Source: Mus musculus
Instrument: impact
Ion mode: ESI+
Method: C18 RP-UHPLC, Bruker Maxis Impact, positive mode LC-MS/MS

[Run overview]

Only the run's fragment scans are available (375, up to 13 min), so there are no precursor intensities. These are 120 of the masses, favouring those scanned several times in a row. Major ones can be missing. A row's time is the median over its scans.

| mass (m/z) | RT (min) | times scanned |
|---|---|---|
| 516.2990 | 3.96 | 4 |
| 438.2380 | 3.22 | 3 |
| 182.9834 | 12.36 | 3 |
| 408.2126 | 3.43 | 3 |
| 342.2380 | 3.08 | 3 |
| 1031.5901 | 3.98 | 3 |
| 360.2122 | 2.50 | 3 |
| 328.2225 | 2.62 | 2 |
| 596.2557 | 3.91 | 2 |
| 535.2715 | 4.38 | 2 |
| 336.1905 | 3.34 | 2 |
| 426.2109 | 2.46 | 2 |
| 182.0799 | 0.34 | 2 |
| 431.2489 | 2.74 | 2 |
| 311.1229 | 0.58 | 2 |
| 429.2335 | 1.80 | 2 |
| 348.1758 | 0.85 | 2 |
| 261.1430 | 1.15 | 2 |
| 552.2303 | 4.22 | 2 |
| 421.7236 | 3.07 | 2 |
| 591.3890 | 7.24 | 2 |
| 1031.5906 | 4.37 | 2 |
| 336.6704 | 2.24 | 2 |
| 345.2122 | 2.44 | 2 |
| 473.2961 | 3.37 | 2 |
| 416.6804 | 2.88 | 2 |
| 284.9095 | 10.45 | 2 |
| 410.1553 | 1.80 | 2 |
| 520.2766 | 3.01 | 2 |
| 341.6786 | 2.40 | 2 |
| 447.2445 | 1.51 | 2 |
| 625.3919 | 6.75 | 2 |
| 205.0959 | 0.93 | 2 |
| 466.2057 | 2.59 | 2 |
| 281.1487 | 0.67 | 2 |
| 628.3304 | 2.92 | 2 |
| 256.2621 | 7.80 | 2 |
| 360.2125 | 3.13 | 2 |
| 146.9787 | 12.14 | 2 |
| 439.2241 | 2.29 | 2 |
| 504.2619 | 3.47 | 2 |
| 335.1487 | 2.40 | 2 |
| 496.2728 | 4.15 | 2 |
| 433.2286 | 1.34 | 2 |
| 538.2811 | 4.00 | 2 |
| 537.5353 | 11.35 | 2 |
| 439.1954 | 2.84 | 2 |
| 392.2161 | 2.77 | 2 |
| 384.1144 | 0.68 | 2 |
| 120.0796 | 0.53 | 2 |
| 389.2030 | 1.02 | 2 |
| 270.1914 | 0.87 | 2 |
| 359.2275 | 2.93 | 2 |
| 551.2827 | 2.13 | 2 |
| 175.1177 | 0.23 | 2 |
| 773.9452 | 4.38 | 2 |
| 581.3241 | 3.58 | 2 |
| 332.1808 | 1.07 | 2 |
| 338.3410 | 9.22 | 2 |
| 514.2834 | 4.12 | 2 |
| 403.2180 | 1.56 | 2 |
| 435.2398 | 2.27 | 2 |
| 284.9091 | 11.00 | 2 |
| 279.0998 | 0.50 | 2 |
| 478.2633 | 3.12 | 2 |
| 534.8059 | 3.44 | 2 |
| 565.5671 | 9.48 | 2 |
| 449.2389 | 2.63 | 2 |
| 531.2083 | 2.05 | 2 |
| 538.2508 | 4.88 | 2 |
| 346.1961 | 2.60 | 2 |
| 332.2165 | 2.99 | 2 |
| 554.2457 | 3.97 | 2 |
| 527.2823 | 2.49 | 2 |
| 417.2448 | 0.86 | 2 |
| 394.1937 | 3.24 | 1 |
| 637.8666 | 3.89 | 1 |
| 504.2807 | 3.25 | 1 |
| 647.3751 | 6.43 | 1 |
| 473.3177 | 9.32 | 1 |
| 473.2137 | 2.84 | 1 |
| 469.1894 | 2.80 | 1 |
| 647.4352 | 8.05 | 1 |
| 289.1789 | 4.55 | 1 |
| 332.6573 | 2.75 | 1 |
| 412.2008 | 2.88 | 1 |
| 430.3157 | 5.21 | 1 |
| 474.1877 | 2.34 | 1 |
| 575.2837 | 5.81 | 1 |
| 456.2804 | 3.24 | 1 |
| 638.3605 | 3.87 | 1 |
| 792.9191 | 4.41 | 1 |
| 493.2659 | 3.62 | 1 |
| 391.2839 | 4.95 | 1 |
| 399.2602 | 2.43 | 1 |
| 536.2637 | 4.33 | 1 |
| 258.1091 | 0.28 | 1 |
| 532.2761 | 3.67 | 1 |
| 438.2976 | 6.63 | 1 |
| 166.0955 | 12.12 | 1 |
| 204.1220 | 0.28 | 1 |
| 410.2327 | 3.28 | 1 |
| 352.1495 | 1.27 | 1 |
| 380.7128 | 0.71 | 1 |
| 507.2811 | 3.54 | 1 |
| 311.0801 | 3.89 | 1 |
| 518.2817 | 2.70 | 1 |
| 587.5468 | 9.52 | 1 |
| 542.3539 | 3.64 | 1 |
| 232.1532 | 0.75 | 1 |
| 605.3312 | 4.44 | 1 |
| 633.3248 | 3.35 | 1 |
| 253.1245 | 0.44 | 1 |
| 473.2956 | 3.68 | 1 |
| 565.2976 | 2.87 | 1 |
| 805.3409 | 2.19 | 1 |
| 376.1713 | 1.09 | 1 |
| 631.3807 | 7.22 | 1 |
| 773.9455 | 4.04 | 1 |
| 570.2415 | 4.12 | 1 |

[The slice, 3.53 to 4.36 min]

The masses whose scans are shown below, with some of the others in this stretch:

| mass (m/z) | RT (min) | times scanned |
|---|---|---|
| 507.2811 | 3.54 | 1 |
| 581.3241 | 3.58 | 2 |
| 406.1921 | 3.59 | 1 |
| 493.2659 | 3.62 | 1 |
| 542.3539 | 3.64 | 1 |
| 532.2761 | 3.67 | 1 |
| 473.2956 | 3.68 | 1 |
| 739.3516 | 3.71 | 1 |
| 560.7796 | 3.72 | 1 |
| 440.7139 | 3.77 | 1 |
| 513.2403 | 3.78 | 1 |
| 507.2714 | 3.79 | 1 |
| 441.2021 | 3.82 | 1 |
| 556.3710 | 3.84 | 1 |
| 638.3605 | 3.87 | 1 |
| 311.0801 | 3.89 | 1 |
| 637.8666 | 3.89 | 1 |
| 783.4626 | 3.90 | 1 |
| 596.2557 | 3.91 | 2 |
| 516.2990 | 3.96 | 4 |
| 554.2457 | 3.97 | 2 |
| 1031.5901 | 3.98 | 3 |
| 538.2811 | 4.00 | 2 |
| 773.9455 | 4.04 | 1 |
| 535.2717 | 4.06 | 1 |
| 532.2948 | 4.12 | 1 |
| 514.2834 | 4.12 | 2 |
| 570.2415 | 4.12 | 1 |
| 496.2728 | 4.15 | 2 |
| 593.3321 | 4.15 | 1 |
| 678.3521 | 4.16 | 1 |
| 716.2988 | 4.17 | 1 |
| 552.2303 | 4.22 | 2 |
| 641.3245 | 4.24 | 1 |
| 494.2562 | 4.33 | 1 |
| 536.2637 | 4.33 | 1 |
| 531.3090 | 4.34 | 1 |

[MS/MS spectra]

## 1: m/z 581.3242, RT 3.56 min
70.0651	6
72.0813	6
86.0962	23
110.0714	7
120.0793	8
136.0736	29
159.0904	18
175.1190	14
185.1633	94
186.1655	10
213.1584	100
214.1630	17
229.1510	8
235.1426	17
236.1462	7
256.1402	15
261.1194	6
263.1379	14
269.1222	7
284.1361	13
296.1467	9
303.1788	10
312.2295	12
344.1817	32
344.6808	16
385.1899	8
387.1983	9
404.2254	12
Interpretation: By mass alone: 86.0962 C5H12N+, 72.0813 C4H10N+, 70.0651 C4H8N+. No formula scored well. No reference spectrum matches.

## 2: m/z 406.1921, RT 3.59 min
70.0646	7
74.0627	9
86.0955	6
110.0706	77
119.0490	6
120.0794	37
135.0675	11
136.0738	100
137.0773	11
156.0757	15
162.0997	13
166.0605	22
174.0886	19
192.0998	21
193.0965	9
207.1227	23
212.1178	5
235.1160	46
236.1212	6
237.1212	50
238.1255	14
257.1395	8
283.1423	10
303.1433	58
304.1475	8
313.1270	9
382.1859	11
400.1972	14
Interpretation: By mass alone: 86.0955 C5H12N+, 70.0646 C4H8N+. No formula scored well. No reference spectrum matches.

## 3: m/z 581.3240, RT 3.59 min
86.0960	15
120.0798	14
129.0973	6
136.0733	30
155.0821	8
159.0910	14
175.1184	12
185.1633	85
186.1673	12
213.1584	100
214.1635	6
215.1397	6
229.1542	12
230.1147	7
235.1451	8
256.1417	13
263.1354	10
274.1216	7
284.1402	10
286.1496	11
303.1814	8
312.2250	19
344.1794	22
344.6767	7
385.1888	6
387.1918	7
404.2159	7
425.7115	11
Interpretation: By mass alone: 86.0960 C5H12N+. No formula scored well. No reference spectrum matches.

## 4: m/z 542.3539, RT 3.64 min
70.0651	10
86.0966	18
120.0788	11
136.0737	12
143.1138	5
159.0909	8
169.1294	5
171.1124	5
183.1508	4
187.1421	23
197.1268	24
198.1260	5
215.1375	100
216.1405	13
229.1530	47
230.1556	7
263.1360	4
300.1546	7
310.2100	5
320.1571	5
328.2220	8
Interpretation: C26H48N5O7+; most likely C26H47N5O7 as [M+H]+. No structure assigned.
Peaks: 70.0651 C4H8N+ | 86.0966 C5H12N+ | 136.0737 C8H10NO+ | 159.0909 C10H11N2+ | 171.1124 C8H15N2O2+ | 187.1421 C9H19N2O2+ | 197.1268 C10H17N2O2+ | 198.1260 C14H16N+ | 215.1375 C10H19N2O3+ | 229.1530 C11H21N2O3+ | 263.1360 C14H19N2O3+ | 310.2100 C16H28N3O3+

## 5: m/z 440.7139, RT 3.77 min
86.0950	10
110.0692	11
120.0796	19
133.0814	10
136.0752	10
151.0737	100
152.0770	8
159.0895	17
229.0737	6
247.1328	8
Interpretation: By mass alone: 136.0752 C8H10NO+, 86.0950 C5H12N+. No formula scored well. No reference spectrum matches.

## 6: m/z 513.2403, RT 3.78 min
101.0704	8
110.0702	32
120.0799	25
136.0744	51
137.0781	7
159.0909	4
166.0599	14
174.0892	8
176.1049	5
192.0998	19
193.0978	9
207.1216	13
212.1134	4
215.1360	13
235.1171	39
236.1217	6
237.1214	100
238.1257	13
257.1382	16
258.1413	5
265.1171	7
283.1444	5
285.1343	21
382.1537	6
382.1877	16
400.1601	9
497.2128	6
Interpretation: By mass alone: 101.0704 C4H9N2O+. No formula scored well. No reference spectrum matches.

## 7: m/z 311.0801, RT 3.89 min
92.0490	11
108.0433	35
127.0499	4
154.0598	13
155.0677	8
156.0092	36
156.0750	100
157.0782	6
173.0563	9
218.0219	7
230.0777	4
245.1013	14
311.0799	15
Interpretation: Likely Sulfadimethoxine, COc1cc(NS(=O)(=O)c2ccc(N)cc2)nc(OC)n1 (C12H14N4O4S, [M+H]+). Class: Benzene and substituted derivatives.
Possible structures for C12H14N4O4S [M+H]+ (probability): 0.79 Sulfadimethoxine, COc1cc(NS(=O)(=O)c2ccc(N)cc2)nc(OC)n1 | 0.09 sulphamoprine, COc1cc(OC)nc(NS(=O)(=O)c2ccc(N)cc2)n1 | 0.05 Sulfadoxine, COc1ncnc(NS(=O)(=O)c2ccc(N)cc2)c1OC | 0.07 other
Peaks: 92.0490 C6H6N+ (piece *c1ccc(N)cc1) | 108.0433 C6H6NO+ | 127.0499 C5H7N2O2+ (C7H8N2O2S lost) | 154.0598 C6H8N3O2+ (piece *Nc1cc(OC)nc(OC)n1) | 156.0092 C6H6NO2S+ (piece *S(=O)(=O)c1ccc(N)cc1) | 156.0750 C6H10N3O2+ (piece *Nc1cc(OC)nc(OC)n1) | 218.0219 C6H8N3O4S+ (piece *S(=O)(=O)Nc1cc(OC)nc(OC)n1) | 245.1013 C12H13N4O2+ (H2O2S lost) | 311.0799 precursor

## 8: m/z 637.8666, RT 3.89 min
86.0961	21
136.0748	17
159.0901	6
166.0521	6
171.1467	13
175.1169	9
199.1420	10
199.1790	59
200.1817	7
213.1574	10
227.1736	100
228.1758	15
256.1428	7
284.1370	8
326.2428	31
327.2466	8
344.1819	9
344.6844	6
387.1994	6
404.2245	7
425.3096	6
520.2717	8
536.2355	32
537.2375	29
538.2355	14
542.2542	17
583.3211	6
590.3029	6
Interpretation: By mass alone: 159.0901 C10H11N2+, 86.0961 C5H12N+. No formula scored well. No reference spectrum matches.

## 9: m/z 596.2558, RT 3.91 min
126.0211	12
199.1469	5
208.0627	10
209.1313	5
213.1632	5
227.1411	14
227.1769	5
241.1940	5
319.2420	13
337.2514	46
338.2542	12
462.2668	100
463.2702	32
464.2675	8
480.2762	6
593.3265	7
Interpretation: Tentatively 3-Sulfocholyltaurine, CC(CCC(=O)NCCS(=O)(=O)O)C1CCC2C3C(O)CC4CC(OS(=O)(=O)O)CCC4(C)C3CC(O)C12C or a related isomer (C26H45NO10S2, [M+H]+). Class: Steroids and steroid derivatives.
Possible structures for C26H45NO10S2 [M+H]+ (probability): 0.40 3-Sulfocholyltaurine, CC(CCC(=O)NCCS(=O)(=O)O)C1CCC2C3C(O)CC4CC(OS(=O)(=O)O)CCC4(C)C3CC(O)C12C | 0.13 CC(CCC(=O)NCCS(=O)(=O)O)C1CCC2C3C(OS(=O)(=O)O)CC4CC(O)CCC4(C)C3CC(O)C12C | 0.06 CC(CCC(=O)NCCS(=O)(=O)O)C1CCC2C3C(OS(=O)(=O)O)C(O)C4CC(O)CCC4(C)C3CCC12C | 0.41 other
Peaks: 126.0211 C2H8NO3S+ | 199.1469 C15H19+ | 208.0627 C7H14NO4S+ | 209.1313 C16H17+ | 213.1632 C16H21+ | 227.1411 C16H19O+ | 227.1769 C17H23+ | 241.1940 C18H25+ | 464.2675 C22H42NO7S+ (C4H4O3S lost)

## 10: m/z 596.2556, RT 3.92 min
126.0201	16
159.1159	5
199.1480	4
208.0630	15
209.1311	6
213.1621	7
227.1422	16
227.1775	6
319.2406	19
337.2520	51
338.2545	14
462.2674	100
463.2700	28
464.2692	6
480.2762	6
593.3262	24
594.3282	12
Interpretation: Tentatively 3-Sulfocholyltaurine, CC(CCC(=O)NCCS(=O)(=O)O)C1CCC2C3C(O)CC4CC(OS(=O)(=O)O)CCC4(C)C3CC(O)C12C or a related isomer (C26H45NO10S2, [M+H]+). Class: Steroids and steroid derivatives.
Possible structures for C26H45NO10S2 [M+H]+ (probability): 0.40 3-Sulfocholyltaurine, CC(CCC(=O)NCCS(=O)(=O)O)C1CCC2C3C(O)CC4CC(OS(=O)(=O)O)CCC4(C)C3CC(O)C12C | 0.13 CC(CCC(=O)NCCS(=O)(=O)O)C1CCC2C3C(OS(=O)(=O)O)CC4CC(O)CCC4(C)C3CC(O)C12C | 0.06 CC(CCC(=O)NCCS(=O)(=O)O)C1CCC2C3C(OS(=O)(=O)O)C(O)C4CC(O)CCC4(C)C3CCC12C | 0.41 other
Peaks: 126.0201 C2H8NO3S+ | 159.1159 C12H15+ | 199.1480 C15H19+ | 208.0630 C7H14NO4S+ | 209.1311 C16H17+ | 213.1621 C16H21+ | 227.1422 C16H19O+ | 227.1775 C17H23+

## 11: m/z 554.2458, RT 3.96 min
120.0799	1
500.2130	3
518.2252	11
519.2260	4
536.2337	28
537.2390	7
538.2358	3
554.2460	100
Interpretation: Precursor loses H2O to 536.2337, 3 H2O to 500.2130. Ranked ion formulas (unconfirmed): C27H37N3NaO8+, score 0.54. Top candidate: [M+Na]+ of C27H37N3O8. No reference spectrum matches.

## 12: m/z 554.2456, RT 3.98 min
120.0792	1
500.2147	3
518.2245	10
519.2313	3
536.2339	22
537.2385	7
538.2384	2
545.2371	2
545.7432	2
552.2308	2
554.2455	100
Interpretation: Precursor loses H2O to 536.2339. Ranked ion formulas (unconfirmed): C29H36N3O8+, score 0.09; C27H37N3NaO8+, score 0.09. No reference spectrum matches.

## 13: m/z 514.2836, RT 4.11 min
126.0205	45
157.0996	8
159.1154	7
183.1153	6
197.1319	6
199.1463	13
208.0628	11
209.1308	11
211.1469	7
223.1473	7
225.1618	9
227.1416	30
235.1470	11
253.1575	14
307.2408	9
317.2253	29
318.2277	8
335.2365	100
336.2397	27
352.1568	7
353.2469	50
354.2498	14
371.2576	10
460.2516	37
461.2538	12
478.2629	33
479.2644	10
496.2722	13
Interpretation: Likely 7-oxo-taurodeoxycholate, CC(CCC(=O)NCCS(=O)(=O)O)C1CCC2C3C(=O)CC4CC(O)CCC4(C)C3CC(O)C12C (C26H43NO7S, [M+H]+). Class: Steroids and steroid derivatives.
Possible structures for C26H43NO7S [M+H]+ (probability): 0.70 7-oxo-taurodeoxycholate, CC(CCC(=O)NCCS(=O)(=O)O)C1CCC2C3C(=O)CC4CC(O)CCC4(C)C3CC(O)C12C | 0.30 other
Peaks: 126.0205 C2H8NO3S+ | 157.0996 C12H13+ | 159.1154 C12H15+ | 183.1153 C14H15+ | 197.1319 C15H17+ | 199.1463 C15H19+ | 208.0628 C7H14NO4S+ (piece *C(C)CCC(=O)NCCS(=O)(=O)O) | 209.1308 C16H17+ | 211.1469 C16H19+ | 223.1473 C17H19+ | 225.1618 C17H21+ | 227.1416 C16H19O+ | 235.1470 C18H19+ | 253.1575 C18H21O+ | 352.1568 C18H26NO4S+ (C8H18O3 lost) | 460.2516 C26H38NO4S+ (3 H2O lost) | 496.2722 C26H42NO6S+ (H2O lost)

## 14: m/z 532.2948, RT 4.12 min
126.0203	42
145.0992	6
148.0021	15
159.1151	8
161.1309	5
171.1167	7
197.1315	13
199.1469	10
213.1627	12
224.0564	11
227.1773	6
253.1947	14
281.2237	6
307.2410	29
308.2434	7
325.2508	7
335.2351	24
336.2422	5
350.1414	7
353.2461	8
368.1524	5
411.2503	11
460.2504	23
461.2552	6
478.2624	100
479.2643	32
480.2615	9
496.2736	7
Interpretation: C26H46NO8S+; most likely C26H45NO8S as [M+H]+. No structure assigned. Class: Steroids and steroid derivatives.
Possible structures for C26H45NO8S [M+H]+ (probability): 0.45 CC(CC(O)C(=O)NCCS(=O)(=O)O)C1CCC2C3C(O)CC4CC(O)CCC4(C)C3CC(O)C12C | 0.07 CC(CC(O)C(=O)NCCS(=O)(=O)O)C1CC(O)C2C3C(O)CC4CC(O)CCC4(C)C3CCC12C | 0.48 other
Peaks: 126.0203 C2H8NO3S+ | 145.0992 C11H13+ | 159.1151 C12H15+ | 161.1309 C12H17+ | 171.1167 C13H15+ | 197.1315 C15H17+ | 199.1469 C15H19+ | 213.1627 C16H21+ | 224.0564 C7H14NO5S+ | 227.1773 C17H23+ | 281.2237 C21H29+ | 411.2503 C23H39O4S+ (C3H7NO4 lost) | 460.2504 C26H38NO4S+ | 480.2615 C22H42NO8S+ (C4H4 lost)

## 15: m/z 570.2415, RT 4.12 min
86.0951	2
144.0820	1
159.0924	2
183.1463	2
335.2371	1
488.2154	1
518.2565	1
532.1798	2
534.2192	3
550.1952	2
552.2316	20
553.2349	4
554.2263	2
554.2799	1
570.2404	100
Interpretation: Precursor loses 2 H2O to 534.2192. By mass alone: 86.0951 C5H12N+. No formula scored well. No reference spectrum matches.

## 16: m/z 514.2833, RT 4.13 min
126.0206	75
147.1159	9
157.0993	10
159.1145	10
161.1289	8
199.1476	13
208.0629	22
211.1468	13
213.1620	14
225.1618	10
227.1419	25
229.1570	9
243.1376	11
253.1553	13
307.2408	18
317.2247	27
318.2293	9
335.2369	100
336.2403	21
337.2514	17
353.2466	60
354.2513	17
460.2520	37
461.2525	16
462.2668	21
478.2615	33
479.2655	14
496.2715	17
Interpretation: Elutes with scan 14, and the two masses fit one molecule, C26H45NO8S, as [M+H]+ there and [M+H-H2O]+ here. Going by this scan only: [M+H]+ of C26H43NO7S; best candidate, uncertain: 7-oxo-taurodeoxycholate, CC(CCC(=O)NCCS(=O)(=O)O)C1CCC2C3C(=O)CC4CC(O)CCC4(C)C3CC(O)C12C. Class: Steroids and steroid derivatives.
Possible structures for C26H43NO7S [M+H]+ (probability): 0.69 7-oxo-taurodeoxycholate, CC(CCC(=O)NCCS(=O)(=O)O)C1CCC2C3C(=O)CC4CC(O)CCC4(C)C3CC(O)C12C | 0.31 other
Peaks: 126.0206 C2H8NO3S+ | 147.1159 C11H15+ | 157.0993 C12H13+ | 159.1145 C12H15+ | 199.1476 C15H19+ | 208.0629 C7H14NO4S+ | 211.1468 C16H19+ | 213.1620 C16H21+ | 225.1618 C17H21+ | 227.1419 C16H19O+ | 229.1570 C16H21O+ | 253.1553 C18H21O+ | 478.2615 C26H40NO5S+ (2 H2O lost) | 496.2715 C26H42NO6S+ (H2O lost)

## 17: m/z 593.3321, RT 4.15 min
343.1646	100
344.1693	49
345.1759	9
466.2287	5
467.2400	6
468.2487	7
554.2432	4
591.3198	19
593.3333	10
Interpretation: C33H45N4O6+; most likely C33H44N4O6 as [M+H]+. No structure assigned.
Possible structures for C33H44N4O6 [M+H]+ (probability): 0.12 CCC1=C(C)C(=O)NC1CC1=NC(=Cc2[nH]c(CC3NC(=O)C(CC)C3C)c(C)c2CCC(=O)O)C(CCC(=O)O)=C1C (in silico) | 0.04 CCC=C(C)C(Cc1[nH]c(C=C2N=C(CC3NC(=O)C(C)=C3CC)C(C)=C2CCC(=O)O)c(CCC(=O)O)c1C)NC=O | 0.84 other
Peaks: 466.2287 C26H32N3O5+ (C7H13NO lost) | 467.2400 C28H35O6+ (C5H10N4 lost) | 593.3333 precursor

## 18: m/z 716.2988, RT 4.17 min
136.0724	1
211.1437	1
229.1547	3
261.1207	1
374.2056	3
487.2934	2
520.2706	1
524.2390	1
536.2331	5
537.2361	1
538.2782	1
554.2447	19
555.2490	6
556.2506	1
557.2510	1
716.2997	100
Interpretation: Precursor loses C6H10O5 to 554.2447, C6H12O6 to 536.2331. No formula scored well. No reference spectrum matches.

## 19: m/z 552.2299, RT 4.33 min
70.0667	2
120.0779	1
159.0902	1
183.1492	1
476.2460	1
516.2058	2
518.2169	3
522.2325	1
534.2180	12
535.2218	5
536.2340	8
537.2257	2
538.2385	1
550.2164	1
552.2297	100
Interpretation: Precursor loses H2O to 534.2180, 2 H2O to 516.2058. By mass alone: 159.0902 C10H11N2+. Ranked ion formulas (unconfirmed): C30H32F2N3O5+, score 0.25; C24H34N5O10+, score 0.17. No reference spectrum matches.

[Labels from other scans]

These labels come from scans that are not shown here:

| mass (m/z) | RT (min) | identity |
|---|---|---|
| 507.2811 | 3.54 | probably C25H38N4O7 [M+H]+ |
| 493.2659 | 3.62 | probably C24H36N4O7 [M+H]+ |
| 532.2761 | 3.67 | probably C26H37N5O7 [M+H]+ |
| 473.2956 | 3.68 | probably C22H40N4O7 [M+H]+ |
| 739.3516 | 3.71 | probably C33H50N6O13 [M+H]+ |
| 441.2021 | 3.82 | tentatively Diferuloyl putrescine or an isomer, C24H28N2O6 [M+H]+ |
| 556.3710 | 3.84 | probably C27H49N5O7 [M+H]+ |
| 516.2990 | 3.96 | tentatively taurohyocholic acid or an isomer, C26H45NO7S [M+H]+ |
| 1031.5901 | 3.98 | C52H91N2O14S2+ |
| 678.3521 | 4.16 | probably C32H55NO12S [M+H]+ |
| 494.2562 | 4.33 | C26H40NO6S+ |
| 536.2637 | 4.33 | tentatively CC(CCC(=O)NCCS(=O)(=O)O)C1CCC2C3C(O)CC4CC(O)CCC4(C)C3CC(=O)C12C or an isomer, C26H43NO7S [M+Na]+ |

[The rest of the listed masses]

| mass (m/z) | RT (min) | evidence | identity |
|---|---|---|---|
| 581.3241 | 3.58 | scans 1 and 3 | unlabelled |
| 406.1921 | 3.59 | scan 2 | unlabelled |
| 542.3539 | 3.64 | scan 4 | probably C26H47N5O7 [M+H]+ |
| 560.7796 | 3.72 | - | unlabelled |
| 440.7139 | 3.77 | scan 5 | unlabelled |
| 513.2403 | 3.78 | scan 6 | unlabelled |
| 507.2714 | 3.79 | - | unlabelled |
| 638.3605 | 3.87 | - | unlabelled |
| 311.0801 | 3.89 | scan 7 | likely Sulfadimethoxine, C12H14N4O4S [M+H]+, often an added standard |
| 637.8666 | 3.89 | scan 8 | unlabelled |
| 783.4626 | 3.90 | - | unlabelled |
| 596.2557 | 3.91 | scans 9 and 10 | tentatively 3-Sulfocholyltaurine or an isomer, C26H45NO10S2 [M+H]+ |
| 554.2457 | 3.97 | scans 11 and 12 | unlabelled |
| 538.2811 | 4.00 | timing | probably [M+Na]+ of the molecule that gives 516.2990 (tentatively taurohyocholic acid or an isomer) |
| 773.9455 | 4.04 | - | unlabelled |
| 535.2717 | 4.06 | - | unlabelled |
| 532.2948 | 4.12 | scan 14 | probably C26H45NO8S [M+H]+ |
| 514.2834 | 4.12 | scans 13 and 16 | likely 7-oxo-taurodeoxycholate, C26H43NO7S [M+H]+ |
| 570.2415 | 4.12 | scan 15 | unlabelled |
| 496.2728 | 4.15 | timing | probably [M+H-H2O]+ of the molecule that gives 514.2834 (likely 7-oxo-taurodeoxycholate) |
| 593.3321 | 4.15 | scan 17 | probably C33H44N4O6 [M+H]+ |
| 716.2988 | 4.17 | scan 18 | unlabelled |
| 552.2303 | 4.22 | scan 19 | unlabelled |
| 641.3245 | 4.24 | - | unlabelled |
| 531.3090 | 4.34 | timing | probably [M+NH4]+ of the molecule that gives 536.2637 (C26H43NO7S) |

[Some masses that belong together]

- At 3.96 min, 2 masses probably come from one molecule, tentatively taurohyocholic acid or an isomer (C26H45NO7S): 516.2990 [M+H]+ and 538.2811 [M+Na]+.
- At 4.12 min, 2 masses probably come from one molecule, likely 7-oxo-taurodeoxycholate (C26H43NO7S): 514.2834 [M+H]+ and 496.2728 [M+H-H2O]+.
- At 4.33 min, 2 masses probably come from one molecule, tentatively CC(CCC(=O)NCCS(=O)(=O)O)C1CCC2C3C(O)CC4CC(O)CCC4(C)C3CC(=O)C12C or an isomer (C26H43NO7S): 536.2637 [M+Na]+ and 531.3090 [M+NH4]+.